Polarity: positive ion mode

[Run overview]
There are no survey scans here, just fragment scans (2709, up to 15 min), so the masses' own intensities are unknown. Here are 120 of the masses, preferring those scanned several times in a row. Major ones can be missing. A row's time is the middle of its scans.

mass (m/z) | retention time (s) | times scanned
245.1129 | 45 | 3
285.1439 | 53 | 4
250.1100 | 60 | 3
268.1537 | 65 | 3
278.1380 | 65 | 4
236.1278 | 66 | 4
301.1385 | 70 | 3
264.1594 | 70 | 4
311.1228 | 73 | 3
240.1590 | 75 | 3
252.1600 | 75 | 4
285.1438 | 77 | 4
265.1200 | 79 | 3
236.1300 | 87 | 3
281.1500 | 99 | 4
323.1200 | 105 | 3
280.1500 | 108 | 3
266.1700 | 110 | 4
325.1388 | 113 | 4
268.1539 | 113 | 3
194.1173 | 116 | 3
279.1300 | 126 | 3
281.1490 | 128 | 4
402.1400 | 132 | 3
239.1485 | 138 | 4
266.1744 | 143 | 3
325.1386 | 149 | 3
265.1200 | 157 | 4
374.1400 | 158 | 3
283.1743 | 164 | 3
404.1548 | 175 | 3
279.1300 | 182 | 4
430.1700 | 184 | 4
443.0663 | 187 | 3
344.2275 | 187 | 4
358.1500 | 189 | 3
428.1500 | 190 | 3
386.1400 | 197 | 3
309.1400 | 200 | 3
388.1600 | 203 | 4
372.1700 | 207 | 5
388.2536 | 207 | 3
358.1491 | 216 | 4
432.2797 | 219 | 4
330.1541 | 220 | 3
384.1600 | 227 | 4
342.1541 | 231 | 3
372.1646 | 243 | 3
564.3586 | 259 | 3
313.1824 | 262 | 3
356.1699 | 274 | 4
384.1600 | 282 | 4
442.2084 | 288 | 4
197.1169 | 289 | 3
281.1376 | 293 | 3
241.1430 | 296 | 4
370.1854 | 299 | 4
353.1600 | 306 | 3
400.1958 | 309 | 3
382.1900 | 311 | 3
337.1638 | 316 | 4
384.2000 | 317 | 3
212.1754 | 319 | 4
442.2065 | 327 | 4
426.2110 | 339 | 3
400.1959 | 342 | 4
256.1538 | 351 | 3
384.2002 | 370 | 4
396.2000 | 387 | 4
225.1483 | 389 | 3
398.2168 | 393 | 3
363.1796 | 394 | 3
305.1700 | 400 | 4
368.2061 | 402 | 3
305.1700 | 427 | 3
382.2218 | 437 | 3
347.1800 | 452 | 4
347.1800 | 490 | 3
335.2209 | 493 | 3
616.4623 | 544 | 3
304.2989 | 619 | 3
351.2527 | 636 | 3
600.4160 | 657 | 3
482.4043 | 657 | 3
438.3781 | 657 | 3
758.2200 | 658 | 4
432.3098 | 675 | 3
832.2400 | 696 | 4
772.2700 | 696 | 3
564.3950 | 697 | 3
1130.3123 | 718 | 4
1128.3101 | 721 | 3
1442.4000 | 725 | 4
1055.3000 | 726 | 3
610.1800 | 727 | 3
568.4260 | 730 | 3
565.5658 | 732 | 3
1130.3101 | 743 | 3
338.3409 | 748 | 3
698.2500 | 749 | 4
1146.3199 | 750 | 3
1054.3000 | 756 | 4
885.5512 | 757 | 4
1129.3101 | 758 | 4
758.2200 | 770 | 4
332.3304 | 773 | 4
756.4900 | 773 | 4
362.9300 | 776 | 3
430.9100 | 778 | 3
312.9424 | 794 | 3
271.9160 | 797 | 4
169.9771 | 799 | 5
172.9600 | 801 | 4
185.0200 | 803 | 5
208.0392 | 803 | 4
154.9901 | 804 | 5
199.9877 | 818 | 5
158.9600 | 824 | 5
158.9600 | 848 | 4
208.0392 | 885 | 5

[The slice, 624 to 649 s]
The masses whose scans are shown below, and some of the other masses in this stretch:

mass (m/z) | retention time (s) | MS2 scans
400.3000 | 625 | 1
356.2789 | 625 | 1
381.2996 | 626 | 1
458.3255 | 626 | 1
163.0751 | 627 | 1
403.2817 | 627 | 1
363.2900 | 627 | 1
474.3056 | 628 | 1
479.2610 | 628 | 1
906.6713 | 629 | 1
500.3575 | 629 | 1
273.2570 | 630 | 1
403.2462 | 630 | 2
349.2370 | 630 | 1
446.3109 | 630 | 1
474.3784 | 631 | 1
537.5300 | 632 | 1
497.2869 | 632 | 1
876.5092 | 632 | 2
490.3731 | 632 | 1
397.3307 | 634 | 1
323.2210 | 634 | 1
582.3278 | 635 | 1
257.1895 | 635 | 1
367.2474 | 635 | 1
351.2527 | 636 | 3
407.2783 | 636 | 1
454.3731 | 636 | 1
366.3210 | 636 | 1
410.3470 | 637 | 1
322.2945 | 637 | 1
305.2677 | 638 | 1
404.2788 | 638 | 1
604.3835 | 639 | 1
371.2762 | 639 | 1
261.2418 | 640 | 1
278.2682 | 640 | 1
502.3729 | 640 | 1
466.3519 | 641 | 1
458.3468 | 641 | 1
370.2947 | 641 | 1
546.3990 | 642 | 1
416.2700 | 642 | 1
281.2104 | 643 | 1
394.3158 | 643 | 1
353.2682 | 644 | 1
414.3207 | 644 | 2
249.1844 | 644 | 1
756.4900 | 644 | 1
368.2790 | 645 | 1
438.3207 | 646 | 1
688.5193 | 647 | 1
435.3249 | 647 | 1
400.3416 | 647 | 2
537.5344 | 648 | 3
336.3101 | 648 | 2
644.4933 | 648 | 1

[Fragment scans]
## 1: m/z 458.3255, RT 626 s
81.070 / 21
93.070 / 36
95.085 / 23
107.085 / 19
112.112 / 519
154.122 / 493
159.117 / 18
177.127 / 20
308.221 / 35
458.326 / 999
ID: Ion C28H44NO4+, likely [M+H]+ of C28H43NO4; structure open.
Fragment ions:
- 81.070 C6H9+
- 93.070 C7H9+
- 95.085 C7H11+
- 112.112 C7H14N+
- 154.122 C9H16NO+
- 308.221 C18H30NO3+
- 458.326 C28H44NO4+ precursor

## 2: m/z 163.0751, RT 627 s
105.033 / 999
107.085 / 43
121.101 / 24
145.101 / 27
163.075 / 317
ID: The ion is C10H11O2+.
Fragment ions:
- 105.033 C7H5O+ (C3H6O lost)
- 107.085 C8H11+ (C2O2 lost)
- 163.075 C10H11O2+ precursor

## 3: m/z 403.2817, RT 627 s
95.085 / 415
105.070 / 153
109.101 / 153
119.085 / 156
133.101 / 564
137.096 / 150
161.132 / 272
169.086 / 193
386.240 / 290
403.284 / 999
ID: Low-mass fragments fit 169.086 C9H13O3+, 161.132 C12H17+, 137.096 C9H13O+, 119.085 C9H11+, 109.101 C8H13+, 105.070 C8H9+, 95.085 C7H11+. No confident formula. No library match.

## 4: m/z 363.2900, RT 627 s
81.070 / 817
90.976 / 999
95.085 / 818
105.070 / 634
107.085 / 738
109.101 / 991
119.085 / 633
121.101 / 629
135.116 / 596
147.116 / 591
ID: Best ion formula, uncertain: C23H39O3+.
Fragment ions:
- 81.070 C6H9+
- 95.085 C7H11+
- 105.070 C8H9+
- 107.085 C8H11+
- 109.101 C8H13+
- 119.085 C9H11+
- 135.116 C10H15+
- 147.116 C11H15+

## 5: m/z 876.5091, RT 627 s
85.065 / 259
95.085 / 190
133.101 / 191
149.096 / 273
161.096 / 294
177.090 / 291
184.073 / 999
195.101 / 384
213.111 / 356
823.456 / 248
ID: Low-mass fragments fit 149.096 C10H13O+, 95.085 C7H11+, 85.065 C5H9O+. No confident formula. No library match.

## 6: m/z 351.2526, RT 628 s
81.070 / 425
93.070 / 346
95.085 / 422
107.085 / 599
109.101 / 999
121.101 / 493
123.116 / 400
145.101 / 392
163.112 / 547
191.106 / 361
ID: Ion C21H35O4+, likely [M+H]+ of C21H34O4; structure open.
Fragment ions:
- 81.070 C6H9+
- 93.070 C7H9+
- 95.085 C7H11+
- 107.085 C8H11+
- 109.101 C8H13+
- 123.116 C9H15+
- 163.112 C11H15O+
- 191.106 C12H15O2+

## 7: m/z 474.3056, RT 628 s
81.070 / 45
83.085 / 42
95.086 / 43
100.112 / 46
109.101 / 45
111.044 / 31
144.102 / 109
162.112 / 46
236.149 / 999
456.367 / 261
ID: Best ion formula, uncertain: C24H44NO8+.
Fragment ions:
- 81.070 C6H9+
- 83.085 C6H11+
- 95.086 C7H11+
- 100.112 C6H14N+
- 109.101 C8H13+
- 144.102 C7H14NO2+
- 162.112 C7H16NO3+
- 236.149 C10H22NO5+

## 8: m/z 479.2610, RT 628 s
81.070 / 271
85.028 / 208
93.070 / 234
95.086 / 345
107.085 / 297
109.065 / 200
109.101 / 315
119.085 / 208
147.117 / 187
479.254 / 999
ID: Low-mass fragments fit 147.117 C11H15+, 119.085 C9H11+, 109.101 C8H13+, 109.065 C7H9O+, 107.085 C8H11+, 95.086 C7H11+, 93.070 C7H9+, 85.028 C4H5O2+, 81.070 C6H9+. Ranked ion formulas (unconfirmed): C26H39O8+, score 0.20. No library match.

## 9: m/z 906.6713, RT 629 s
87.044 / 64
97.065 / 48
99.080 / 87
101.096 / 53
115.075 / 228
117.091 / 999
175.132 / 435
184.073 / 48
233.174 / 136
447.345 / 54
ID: Likely CC(O)COC(C)COC(C)COC(C)COC(C)COC(C)COC(C)COC(C)COC(C)COC(C)COC(C)COC(C)COC(C)COC(C)COC(C)CO (C45H92O16, [M+NH4]+). Likely class: Organooxygen compounds.
Ranked candidates for C45H92O16 [M+NH4]+:
- CC(O)COC(C)COC(C)COC(C)COC(C)COC(C)COC(C)COC(C)COC(C)COC(C)COC(C)COC(C)COC(C)COC(C)COC(C)CO: 77%
- none of these: 23%
Fragment ions:
- 87.044 C4H7O2+
- 97.065 C6H9O+
- 99.080 C6H11O+
- 101.096 C6H13O+
- 115.075 C6H11O2+
- 117.091 C6H13O2+
- 175.132 C9H19O3+
- 233.174 C12H25O4+
- 447.345 C28H47O4+

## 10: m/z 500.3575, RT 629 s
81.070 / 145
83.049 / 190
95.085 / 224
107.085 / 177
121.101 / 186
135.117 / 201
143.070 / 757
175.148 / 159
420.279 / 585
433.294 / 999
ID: Ion C27H50NO7+, likely [M+NH4]+ of C27H46O7; structure open.
Fragment ions:
- 81.070 C6H9+
- 83.049 C5H7O+
- 95.085 C7H11+
- 107.085 C8H11+
- 135.117 C10H15+
- 143.070 C7H11O3+
- 175.148 C13H19+
- 433.294 C26H41O5+

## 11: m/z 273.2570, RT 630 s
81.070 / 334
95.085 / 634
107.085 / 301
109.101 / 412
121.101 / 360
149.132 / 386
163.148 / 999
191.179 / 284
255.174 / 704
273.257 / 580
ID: The ion is C20H33+.
Fragment ions:
- 81.070 C6H9+
- 95.085 C7H11+
- 107.085 C8H11+
- 109.101 C8H13+
- 149.132 C11H17+
- 163.148 C12H19+
- 191.179 C14H23+ (C6H10 lost)
- 273.257 C20H33+ precursor

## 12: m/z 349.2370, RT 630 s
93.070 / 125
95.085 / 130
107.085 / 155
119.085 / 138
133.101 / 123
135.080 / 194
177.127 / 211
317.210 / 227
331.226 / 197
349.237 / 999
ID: The ion is C21H33O4+.
Fragment ions:
- 93.070 C7H9+
- 95.085 C7H11+
- 107.085 C8H11+
- 119.085 C9H11+
- 135.080 C9H11O+
- 177.127 C12H17O+
- 317.210 C20H29O3+ (CH4O lost)
- 331.226 C21H31O3+ (H2O lost)
- 349.237 C21H33O4+ precursor

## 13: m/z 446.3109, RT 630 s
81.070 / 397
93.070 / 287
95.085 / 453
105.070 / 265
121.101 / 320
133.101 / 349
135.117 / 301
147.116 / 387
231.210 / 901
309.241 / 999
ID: The ion is C23H44NO7+. Another ion of the same compound would help confirm this.
Fragment ions:
- 81.070 C6H9+
- 93.070 C7H9+
- 95.085 C7H11+
- 105.070 C8H9+
- 135.117 C10H15+
- 147.116 C11H15+
- 231.210 C17H27+
- 309.241 C19H33O3+

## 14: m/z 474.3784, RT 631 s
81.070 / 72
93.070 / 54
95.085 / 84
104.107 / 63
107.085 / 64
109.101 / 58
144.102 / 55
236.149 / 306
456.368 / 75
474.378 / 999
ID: Lipid: LDGTS 16:0 (C26H51NO6, [M+H]+).
Fragment ions:
- 81.070 C6H9+
- 93.070 C7H9+
- 95.085 C7H11+
- 107.085 C8H11+
- 109.101 C8H13+
- 144.102 C7H14NO2+
- 236.149 C10H22NO5+
- 456.368 C26H50NO5+ (H2O lost)
- 474.378 C26H52NO6+ precursor

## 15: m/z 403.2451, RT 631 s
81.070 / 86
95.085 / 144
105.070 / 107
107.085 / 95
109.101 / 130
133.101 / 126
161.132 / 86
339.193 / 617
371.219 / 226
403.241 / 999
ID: Precursor loses CH4O to 371.219. Low-mass fragments fit 161.132 C12H17+, 109.101 C8H13+, 107.085 C8H11+, 105.070 C8H9+, 95.085 C7H11+, 81.070 C6H9+. Ranked ion formulas (unconfirmed): C22H36NaO5+, score 0.12. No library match.

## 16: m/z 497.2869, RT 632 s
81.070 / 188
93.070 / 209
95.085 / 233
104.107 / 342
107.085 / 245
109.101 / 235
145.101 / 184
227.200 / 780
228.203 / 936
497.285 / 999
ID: Ion C28H42NaO6+, likely [M+Na]+ of C28H42O6; structure open. This scan alone may not settle the call.
Fragment ions:
- 81.070 C6H9+
- 93.070 C7H9+
- 95.085 C7H11+
- 107.085 C8H11+
- 109.101 C8H13+
- 227.200 C14H27O2+
- 497.285 C28H42NaO6+ precursor

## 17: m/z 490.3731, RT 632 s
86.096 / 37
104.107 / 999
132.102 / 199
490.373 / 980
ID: [M+H]+ of C26H51NO7; probably LDGCC 16:0, CCCCCCCCCCCCCCCC(=O)OCC(O)COC(OCC[N+](C)(C)C)C(=O)[O-] or a near isomer.
Fragment ions:
- 104.107 C5H14NO+
- 132.102 C6H14NO2+
- 490.373 C26H52NO7+ precursor

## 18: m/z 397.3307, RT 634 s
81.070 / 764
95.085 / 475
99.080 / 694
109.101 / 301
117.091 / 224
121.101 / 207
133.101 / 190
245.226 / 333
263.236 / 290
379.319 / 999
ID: Probably MG 21:2, C24H44O4, as [M+H]+.
Fragment ions:
- 81.070 C6H9+
- 95.085 C7H11+
- 99.080 C6H11O+
- 109.101 C8H13+
- 117.091 C6H13O2+
- 263.236 C18H31O+
- 379.319 C24H43O3+ (H2O lost)

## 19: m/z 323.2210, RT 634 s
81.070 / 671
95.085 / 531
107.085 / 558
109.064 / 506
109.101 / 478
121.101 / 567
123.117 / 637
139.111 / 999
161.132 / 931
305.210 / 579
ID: The ion is C19H31O4+.
Fragment ions:
- 81.070 C6H9+
- 95.085 C7H11+
- 107.085 C8H11+
- 109.064 C7H9O+
- 109.101 C8H13+
- 123.117 C9H15+
- 139.111 C9H15O+
- 161.132 C12H17+
- 305.210 C19H29O3+ (H2O lost)

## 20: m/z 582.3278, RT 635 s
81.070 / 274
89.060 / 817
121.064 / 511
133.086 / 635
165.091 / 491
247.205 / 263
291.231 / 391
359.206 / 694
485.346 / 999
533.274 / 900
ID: The ion is C27H52NO10S+.
Fragment ions:
- 81.070 C6H9+
- 89.060 C4H9O2+
- 121.064 C8H9O+
- 165.091 C10H13O2+
- 247.205 C17H27O+
- 291.231 C19H31O2+
- 359.206 C18H31O7+
- 485.346 C27H49O7+ (H3NO3S lost)

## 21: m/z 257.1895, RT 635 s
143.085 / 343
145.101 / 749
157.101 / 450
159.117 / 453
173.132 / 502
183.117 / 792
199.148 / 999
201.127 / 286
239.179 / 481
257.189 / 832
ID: The ion is C18H25O+.
Fragment ions:
- 143.085 C11H11+
- 157.101 C12H13+
- 159.117 C12H15+ (C6H10O lost)
- 173.132 C13H17+ (C5H8O lost)
- 183.117 C14H15+ (C4H10O lost)
- 199.148 C15H19+ (C3H6O lost)
- 201.127 C14H17O+ (C4H8 lost)
- 239.179 C18H23+ (H2O lost)
- 257.189 C18H25O+ precursor

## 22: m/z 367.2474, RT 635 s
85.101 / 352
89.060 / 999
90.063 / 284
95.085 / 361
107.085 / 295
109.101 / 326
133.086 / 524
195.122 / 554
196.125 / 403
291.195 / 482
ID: Best ion formula, uncertain: C21H35O5+.
Fragment ions:
- 85.101 C6H13+
- 95.085 C7H11+
- 107.085 C8H11+
- 109.101 C8H13+
- 195.122 C8H19O5+
- 291.195 C18H27O3+ (C3H8O2 lost)

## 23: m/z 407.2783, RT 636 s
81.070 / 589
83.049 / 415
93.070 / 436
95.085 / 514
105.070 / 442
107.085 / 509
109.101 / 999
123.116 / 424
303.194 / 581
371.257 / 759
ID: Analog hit: a known compound | CC1CCC2(CO)C(C(=O)O)=CCCC2C1(C)CCC(CO)CCO | [M+H-H2O]+ | delta +70.0419 | +C4H6O. 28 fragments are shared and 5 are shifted. Ion formula C24H39O5+. Treat the relationship as a lead only.
Fragment ions:
- 81.070 C6H9+
- 83.049 C5H7O+
- 93.070 C7H9+
- 95.085 C7H11+
- 105.070 C8H9+
- 107.085 C8H11+
- 109.101 C8H13+
- 123.116 C9H15+
- 371.257 C24H35O3+ (2 H2O lost)

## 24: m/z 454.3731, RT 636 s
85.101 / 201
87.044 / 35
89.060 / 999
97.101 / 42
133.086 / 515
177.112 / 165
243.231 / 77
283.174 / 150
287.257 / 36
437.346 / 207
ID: Tentatively CCCCCCCCCCCOCCOCCOCCOCCOCCOCCO or a related isomer (C23H48O7, [M+NH4]+).
Fragment ions:
- 85.101 C6H13+
- 89.060 C4H9O2+
- 97.101 C7H13+
- 177.112 C8H17O4+
- 243.231 C15H31O2+
- 283.174 C12H27O7+
- 437.346 C23H49O7+ (NH3 lost)

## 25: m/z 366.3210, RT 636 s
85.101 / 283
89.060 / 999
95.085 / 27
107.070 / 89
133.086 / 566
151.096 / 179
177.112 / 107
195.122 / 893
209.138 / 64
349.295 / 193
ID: Ion C19H44NO5+, likely [M+NH4]+ of C19H40O5; structure open. Likely class: Organooxygen compounds.
Ranked candidates for C19H40O5 [M+NH4]+:
- 2-[2-[2-(2-undecoxyethoxy)ethoxy]ethoxy]ethanol, CCCCCCCCCCCOCCOCCOCCOCCO: 49%
- none of these: 51%
Fragment ions:
- 85.101 C6H13+
- 107.070 C4H11O3+
- 151.096 C6H15O4+
- 195.122 C8H19O5+
- 209.138 C9H21O5+
- 349.295 C19H41O5+ (NH3 lost)

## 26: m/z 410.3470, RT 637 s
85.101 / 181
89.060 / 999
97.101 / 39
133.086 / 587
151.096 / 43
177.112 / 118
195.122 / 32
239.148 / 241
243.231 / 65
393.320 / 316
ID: Tentatively 2-[2-[2-[2-(2-undecoxyethoxy)ethoxy]ethoxy]ethoxy]ethanol, CCCCCCCCCCCOCCOCCOCCOCCOCCO or a related isomer (C21H44O6, [M+NH4]+).
Fragment ions:
- 85.101 C6H13+
- 151.096 C6H15O4+
- 239.148 C10H23O6+
- 393.320 C21H45O6+ (NH3 lost)

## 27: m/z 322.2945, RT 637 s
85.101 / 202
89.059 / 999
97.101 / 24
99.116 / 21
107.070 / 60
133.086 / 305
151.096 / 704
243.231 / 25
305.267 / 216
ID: Tentatively 2-[2-(2-undecoxyethoxy)ethoxy]ethanol, CCCCCCCCCCCOCCOCCOCCO or a related isomer (C17H36O4, [M+NH4]+). Likely class: Organooxygen compounds.
Fragment ions:
- 85.101 C6H13+
- 107.070 C4H11O3+
- 151.096 C6H15O4+
- 305.267 C17H37O4+ (NH3 lost)

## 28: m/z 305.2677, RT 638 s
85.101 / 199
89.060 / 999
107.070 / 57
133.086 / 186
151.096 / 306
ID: Appears at about the same time as scan 27, and together they fit one molecule, C17H36O4, as [M+NH4]+ there and [M+H]+ here. So this ion is probably C17H37O4+.
Fragment ions:
- 85.101 C6H13+
- 107.070 C4H11O3+
- 151.096 C6H15O4+

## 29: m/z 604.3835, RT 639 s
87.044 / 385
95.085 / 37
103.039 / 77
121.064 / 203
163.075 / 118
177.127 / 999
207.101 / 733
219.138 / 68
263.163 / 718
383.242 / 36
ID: Likely Cc1cc(CCC(=O)OCCOCCOCCOC(=O)CCc2cc(C)c(O)c(C(C)(C)C)c2)cc(C(C)(C)C)c1O (C34H50O8, [M+NH4]+).
Ranked candidates for C34H50O8 [M+NH4]+:
- Cc1cc(CCC(=O)OCCOCCOCCOC(=O)CCc2cc(C)c(O)c(C(C)(C)C)c2)cc(C(C)(C)C)c1O: 84%
- none of these: 16%
Fragment ions:
- 87.044 C4H7O2+
- 103.039 C4H7O3+
- 121.064 C8H9O+
- 163.075 C10H11O2+
- 177.127 C12H17O+ (piece *Cc1cc(C)c(O)c(C(C)(C)C)c1)
- 207.101 C12H15O3+
- 219.138 C14H19O2+ (piece *C(=O)CCc1cc(C)c(O)c(C(C)(C)C)c1)
- 263.163 C16H23O3+ (piece *CCOC(=O)CCc1cc(C)c(O)c(C(C)(C)C)c1)

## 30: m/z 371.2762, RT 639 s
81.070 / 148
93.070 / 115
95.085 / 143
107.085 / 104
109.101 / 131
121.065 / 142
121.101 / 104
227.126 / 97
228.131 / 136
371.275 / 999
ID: Comes out with scan 25, and the two masses fit one molecule, C19H40O5, as [M+NH4]+ there and [M+Na]+ here. The ion is then C19H40NaO5+.
Fragment ions:
- 81.070 C6H9+
- 93.070 C7H9+
- 95.085 C7H11+
- 107.085 C8H11+
- 109.101 C8H13+
- 121.065 C8H9O+
- 371.275 C19H40NaO5+ precursor

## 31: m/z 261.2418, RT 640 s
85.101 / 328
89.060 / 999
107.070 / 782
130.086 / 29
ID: [M+H]+ of C15H32O3; probably 2-(2-undecoxyethoxy)ethanol, CCCCCCCCCCCOCCOCCO or a near isomer. Likely class: Organooxygen compounds.
Fragment ions:
- 85.101 C6H13+
- 107.070 C4H11O3+

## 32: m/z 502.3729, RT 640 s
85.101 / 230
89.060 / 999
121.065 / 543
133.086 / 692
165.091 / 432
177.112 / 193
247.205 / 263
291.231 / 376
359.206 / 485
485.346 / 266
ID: Ion C27H52NO7+, likely [M+NH4]+ of C27H48O7; structure open.
Ranked candidates for C27H48O7 [M+NH4]+:
- CCCCCCC(C)(C)c1ccc(OCCOCCOCCOCCOCCOCCO)cc1: 21%
- CCCCCCCCCc1ccc(OCCOCCOCCOCCOCCOCCO)cc1: 14%
- none of these: 65%
Fragment ions:
- 85.101 C6H13+
- 121.065 C8H9O+
- 165.091 C10H13O2+
- 247.205 C17H27O+
- 359.206 C18H31O7+
- 485.346 C27H49O7+ (NH3 lost)

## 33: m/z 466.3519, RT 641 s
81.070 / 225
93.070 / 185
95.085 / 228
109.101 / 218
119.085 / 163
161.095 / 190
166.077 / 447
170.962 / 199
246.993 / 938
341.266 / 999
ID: Best ion formula, uncertain: C27H48NO5+.
Fragment ions:
- 81.070 C6H9+
- 93.070 C7H9+
- 95.085 C7H11+
- 109.101 C8H13+
- 119.085 C9H11+
- 161.095 C11H13O+
- 166.077 C13H10+•

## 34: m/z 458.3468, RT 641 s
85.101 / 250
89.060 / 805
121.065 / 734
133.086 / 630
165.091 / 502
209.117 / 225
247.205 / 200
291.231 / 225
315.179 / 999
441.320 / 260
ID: Ion C25H48NO6+, likely [M+NH4]+ of C25H44O6; structure open.
Ranked candidates for C25H44O6 [M+NH4]+:
- CCCCCCC(C)(C)c1ccc(OCCOCCOCCOCCOCCO)cc1: 28%
- CCCCCCCCCc1ccc(OCCOCCOCCOCCOCCO)cc1: 14%
- none of these: 58%
Fragment ions:
- 85.101 C6H13+
- 121.065 C8H9O+
- 165.091 C10H13O2+
- 209.117 C12H17O3+
- 247.205 C17H27O+
- 315.179 C16H27O6+
- 441.320 C25H45O6+ (NH3 lost)

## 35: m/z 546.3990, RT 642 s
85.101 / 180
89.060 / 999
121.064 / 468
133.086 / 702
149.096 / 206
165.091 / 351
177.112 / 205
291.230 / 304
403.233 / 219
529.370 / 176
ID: Tentatively CCCCCCCCCc1ccc(OCCOCCOCCOCCOCCOCCOCCO)cc1 or a related isomer (C29H52O8, [M+NH4]+).
Ranked candidates for C29H52O8 [M+NH4]+:
- CCCCCCCCCc1ccc(OCCOCCOCCOCCOCCOCCOCCO)cc1: 21%
- CCCCCCC(C)(C)c1ccc(OCCOCCOCCOCCOCCOCCOCCO)cc1: 18%
- none of these: 61%
Fragment ions:
- 85.101 C6H13+
- 121.064 C8H9O+
- 149.096 C10H13O+
- 165.091 C10H13O2+
- 291.230 C19H31O2+
- 403.233 C20H35O8+
- 529.370 C29H53O8+ (NH3 lost)

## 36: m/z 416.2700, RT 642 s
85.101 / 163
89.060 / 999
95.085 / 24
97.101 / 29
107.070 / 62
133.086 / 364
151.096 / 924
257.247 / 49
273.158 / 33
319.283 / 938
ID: Low-mass fragments fit 151.096 C6H15O4+, 107.070 C4H11O3+, 89.060 C4H9O2+, 85.101 C6H13+. Often a marker: 89.060 (polyethylene glycol unit); isomers are possible. No confident formula. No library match.

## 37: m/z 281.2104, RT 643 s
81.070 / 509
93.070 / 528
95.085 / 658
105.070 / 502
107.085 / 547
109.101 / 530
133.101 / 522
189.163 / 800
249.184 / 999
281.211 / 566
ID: A weak lead: FA 16:3;O methyl ester, C17H28O3, [M+H]+.
Fragment ions:
- 81.070 C6H9+
- 93.070 C7H9+
- 95.085 C7H11+
- 105.070 C8H9+
- 107.085 C8H11+
- 109.101 C8H13+
- 189.163 C14H21+ (C3H8O3 lost)
- 249.184 C16H25O2+ (CH4O lost)
- 281.211 C17H29O3+ precursor

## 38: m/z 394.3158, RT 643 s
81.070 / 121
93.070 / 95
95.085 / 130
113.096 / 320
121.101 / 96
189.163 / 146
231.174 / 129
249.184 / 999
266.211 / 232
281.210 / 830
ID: Ion C20H44NO6+, likely [M+NH4]+ of C20H40O6; structure open. This scan alone may not settle the call.
Ranked candidates for C20H40O6 [M+NH4]+:
- 2-[2-[2-(2-hydroxyethoxy)ethoxy]ethoxy]ethyl dodecanoate, CCCCCCCCCCCC(=O)OCCOCCOCCOCCO: 19%
- none of these: 81%
Fragment ions:
- 81.070 C6H9+
- 93.070 C7H9+
- 95.085 C7H11+
- 113.096 C7H13O+
- 189.163 C14H21+
- 281.210 C17H29O3+

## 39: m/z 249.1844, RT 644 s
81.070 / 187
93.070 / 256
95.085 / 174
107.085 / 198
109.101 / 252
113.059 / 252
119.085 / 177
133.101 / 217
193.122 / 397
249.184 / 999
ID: The ion is C16H25O2+.
Fragment ions:
- 81.070 C6H9+
- 93.070 C7H9+
- 95.085 C7H11+
- 107.085 C8H11+
- 109.101 C8H13+
- 113.059 C6H9O2+
- 119.085 C9H11+
- 193.122 C12H17O2+ (C4H8 lost)
- 249.184 C16H25O2+ precursor

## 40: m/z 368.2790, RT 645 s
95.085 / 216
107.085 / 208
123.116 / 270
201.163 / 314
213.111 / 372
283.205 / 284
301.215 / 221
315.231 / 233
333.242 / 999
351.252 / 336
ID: Ion C21H38NO4+, likely [M+NH4]+ of C21H34O4; structure open.
Fragment ions:
- 95.085 C7H11+
- 107.085 C8H11+
- 123.116 C9H15+
- 201.163 C15H21+
- 213.111 C11H17O4+
- 283.205 C20H27O+
- 301.215 C20H29O2+
- 315.231 C21H31O2+ (2 H2O + NH3 lost)
- 333.242 C21H33O3+ (H2O + NH3 lost)
- 351.252 C21H35O4+ (NH3 lost)

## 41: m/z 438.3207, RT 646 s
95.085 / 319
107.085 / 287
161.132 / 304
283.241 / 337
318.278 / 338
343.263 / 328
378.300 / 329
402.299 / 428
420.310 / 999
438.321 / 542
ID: The ion is C25H44NO5+.
Fragment ions:
- 95.085 C7H11+
- 107.085 C8H11+
- 161.132 C12H17+
- 318.278 C21H36NO+
- 343.263 C23H35O2+
- 378.300 C23H40NO3+ (C2H4O2 lost)
- 402.299 C25H40NO3+ (2 H2O lost)
- 420.310 C25H42NO4+ (H2O lost)
- 438.321 C25H44NO5+ precursor

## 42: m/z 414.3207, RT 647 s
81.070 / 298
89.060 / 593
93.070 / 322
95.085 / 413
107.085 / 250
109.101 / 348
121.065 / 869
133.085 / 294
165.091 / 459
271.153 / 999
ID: Best ion formula, uncertain: C23H44NO5+.
Fragment ions:
- 81.070 C6H9+
- 93.070 C7H9+
- 95.085 C7H11+
- 107.085 C8H11+
- 109.101 C8H13+
- 121.065 C8H9O+
- 165.091 C10H13O2+
- 271.153 C14H23O5+

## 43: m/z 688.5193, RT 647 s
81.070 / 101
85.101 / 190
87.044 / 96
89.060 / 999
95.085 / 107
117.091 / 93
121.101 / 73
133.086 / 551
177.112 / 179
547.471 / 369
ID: Ion C34H74NO12+, likely [M+NH4]+ of C34H70O12; structure open.
Ranked candidates for C34H70O12 [M+NH4]+:
- CCCCCCCCCCCCOCCOCCOCCOCCOCCOCCOCCOCCOCCOCCOCCO: 50%
- none of these: 50%
Fragment ions:
- 81.070 C6H9+
- 85.101 C6H13+
- 87.044 C4H7O2+
- 89.060 C4H9O2+
- 95.085 C7H11+
- 117.091 C6H13O2+
- 177.112 C8H17O4+

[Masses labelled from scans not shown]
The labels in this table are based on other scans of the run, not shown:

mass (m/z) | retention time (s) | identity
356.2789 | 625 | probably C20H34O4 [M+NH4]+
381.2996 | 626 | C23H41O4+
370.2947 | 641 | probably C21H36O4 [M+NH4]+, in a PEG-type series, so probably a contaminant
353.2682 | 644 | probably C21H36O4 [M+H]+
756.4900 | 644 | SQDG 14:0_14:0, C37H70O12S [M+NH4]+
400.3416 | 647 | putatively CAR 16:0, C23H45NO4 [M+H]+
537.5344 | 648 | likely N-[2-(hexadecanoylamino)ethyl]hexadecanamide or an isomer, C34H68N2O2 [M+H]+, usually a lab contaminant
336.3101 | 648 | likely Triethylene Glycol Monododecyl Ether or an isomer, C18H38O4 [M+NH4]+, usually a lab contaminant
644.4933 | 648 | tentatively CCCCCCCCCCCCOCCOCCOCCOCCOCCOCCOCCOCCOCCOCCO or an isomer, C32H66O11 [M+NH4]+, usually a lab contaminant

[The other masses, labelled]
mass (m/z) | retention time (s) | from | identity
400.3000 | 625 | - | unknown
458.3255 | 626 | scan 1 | probably C28H43NO4 [M+H]+
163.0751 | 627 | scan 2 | C10H11O2+
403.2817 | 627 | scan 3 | unknown
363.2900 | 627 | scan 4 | tentatively C23H39O3+
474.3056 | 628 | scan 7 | tentatively C24H44NO8+
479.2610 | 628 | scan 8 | unknown
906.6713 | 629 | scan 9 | likely CC(O)COC(C)COC(C)COC(C)COC(C)COC(C)COC(C)COC(C)COC(C)COC(C)COC(C)COC(C)COC(C)COC(C)COC(C)CO, C45H92O16 [M+NH4]+, usually a lab contaminant
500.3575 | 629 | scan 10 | probably C27H46O7 [M+NH4]+
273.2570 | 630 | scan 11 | C20H33+
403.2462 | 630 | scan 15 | unknown
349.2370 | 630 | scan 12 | C21H33O4+
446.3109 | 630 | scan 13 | probably C23H44NO7+
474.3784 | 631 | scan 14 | LDGTS 16:0, C26H51NO6 [M+H]+
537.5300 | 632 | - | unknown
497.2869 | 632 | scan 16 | probably C28H42O6 [M+Na]+
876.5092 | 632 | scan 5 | unknown
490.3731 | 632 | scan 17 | likely LDGCC 16:0 or an isomer, C26H51NO7 [M+H]+
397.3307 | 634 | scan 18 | likely MG 21:2, C24H44O4 [M+H]+
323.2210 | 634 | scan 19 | C19H31O4+
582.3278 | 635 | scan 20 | C27H52NO10S+
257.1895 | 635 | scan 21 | C18H25O+
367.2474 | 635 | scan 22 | tentatively C21H35O5+
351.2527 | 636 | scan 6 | probably C21H34O4 [M+H]+
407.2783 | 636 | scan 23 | C24H39O5+
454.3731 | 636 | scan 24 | tentatively CCCCCCCCCCCOCCOCCOCCOCCOCCOCCO or an isomer, C23H48O7 [M+NH4]+, usually a lab contaminant
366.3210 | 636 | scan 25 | probably C19H40O5 [M+NH4]+, in a PEG-type series, so probably a contaminant
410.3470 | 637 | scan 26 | tentatively 2-[2-[2-[2-(2-undecoxyethoxy)ethoxy]ethoxy]ethoxy]ethanol or an isomer, C21H44O6 [M+NH4]+, usually a lab contaminant
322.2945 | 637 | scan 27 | tentatively 2-[2-(2-undecoxyethoxy)ethoxy]ethanol or an isomer, C17H36O4 [M+NH4]+, usually a lab contaminant
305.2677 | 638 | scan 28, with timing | probably [M+H]+ of the molecule that gives 322.2945 (tentatively 2-[2-(2-undecoxyethoxy)ethoxy]ethanol or an isomer), usually a lab contaminant
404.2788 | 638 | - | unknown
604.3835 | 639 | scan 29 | likely Cc1cc(CCC(=O)OCCOCCOCCOC(=O)CCc2cc(C)c(O)c(C(C)(C)C)c2)cc(C(C)(C)C)c1O, C34H50O8 [M+NH4]+, usually a lab contaminant
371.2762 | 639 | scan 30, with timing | probably [M+Na]+ of the molecule that gives 366.3210 (C19H40O5), in a PEG-type series, so probably a contaminant
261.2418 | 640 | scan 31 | likely 2-(2-undecoxyethoxy)ethanol or an isomer, C15H32O3 [M+H]+, usually a lab contaminant
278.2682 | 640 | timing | probably [M+NH4]+ of the molecule that gives 261.2418 (likely 2-(2-undecoxyethoxy)ethanol or an isomer), usually a lab contaminant
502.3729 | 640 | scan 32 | probably C27H48O7 [M+NH4]+, in a PEG-type series, so probably a contaminant
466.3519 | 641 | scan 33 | tentatively C27H48NO5+
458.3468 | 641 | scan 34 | probably C25H44O6 [M+NH4]+, in a PEG-type series, so probably a contaminant
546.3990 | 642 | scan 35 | tentatively CCCCCCCCCc1ccc(OCCOCCOCCOCCOCCOCCOCCO)cc1 or an isomer, C29H52O8 [M+NH4]+, usually a lab contaminant
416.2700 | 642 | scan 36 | unknown
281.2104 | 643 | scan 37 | tentatively FA 16:3;O methyl ester, C17H28O3 [M+H]+
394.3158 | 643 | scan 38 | probably C20H40O6 [M+NH4]+
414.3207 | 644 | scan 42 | tentatively C23H44NO5+, in a PEG-type series, so probably a contaminant
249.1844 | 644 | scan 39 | C16H25O2+
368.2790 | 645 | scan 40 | probably C21H34O4 [M+NH4]+
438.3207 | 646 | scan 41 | C25H44NO5+
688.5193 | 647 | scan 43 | probably C34H70O12 [M+NH4]+
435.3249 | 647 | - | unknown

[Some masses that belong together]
- At 636 s, 2 masses probably come from one molecule, C19H40O5, in a PEG-type series, so probably a contaminant: 366.3210 [M+NH4]+ and 371.2762 [M+Na]+.
- At 637 s, 2 masses probably come from one molecule, tentatively 2-[2-(2-undecoxyethoxy)ethoxy]ethanol or an isomer (C17H36O4), usually a lab contaminant: 322.2945 [M+NH4]+ and 305.2677 [M+H]+.
- At 640 s, 2 masses probably come from one molecule, likely 2-(2-undecoxyethoxy)ethanol or an isomer (C15H32O3), usually a lab contaminant: 261.2418 [M+H]+ and 278.2682 [M+NH4]+.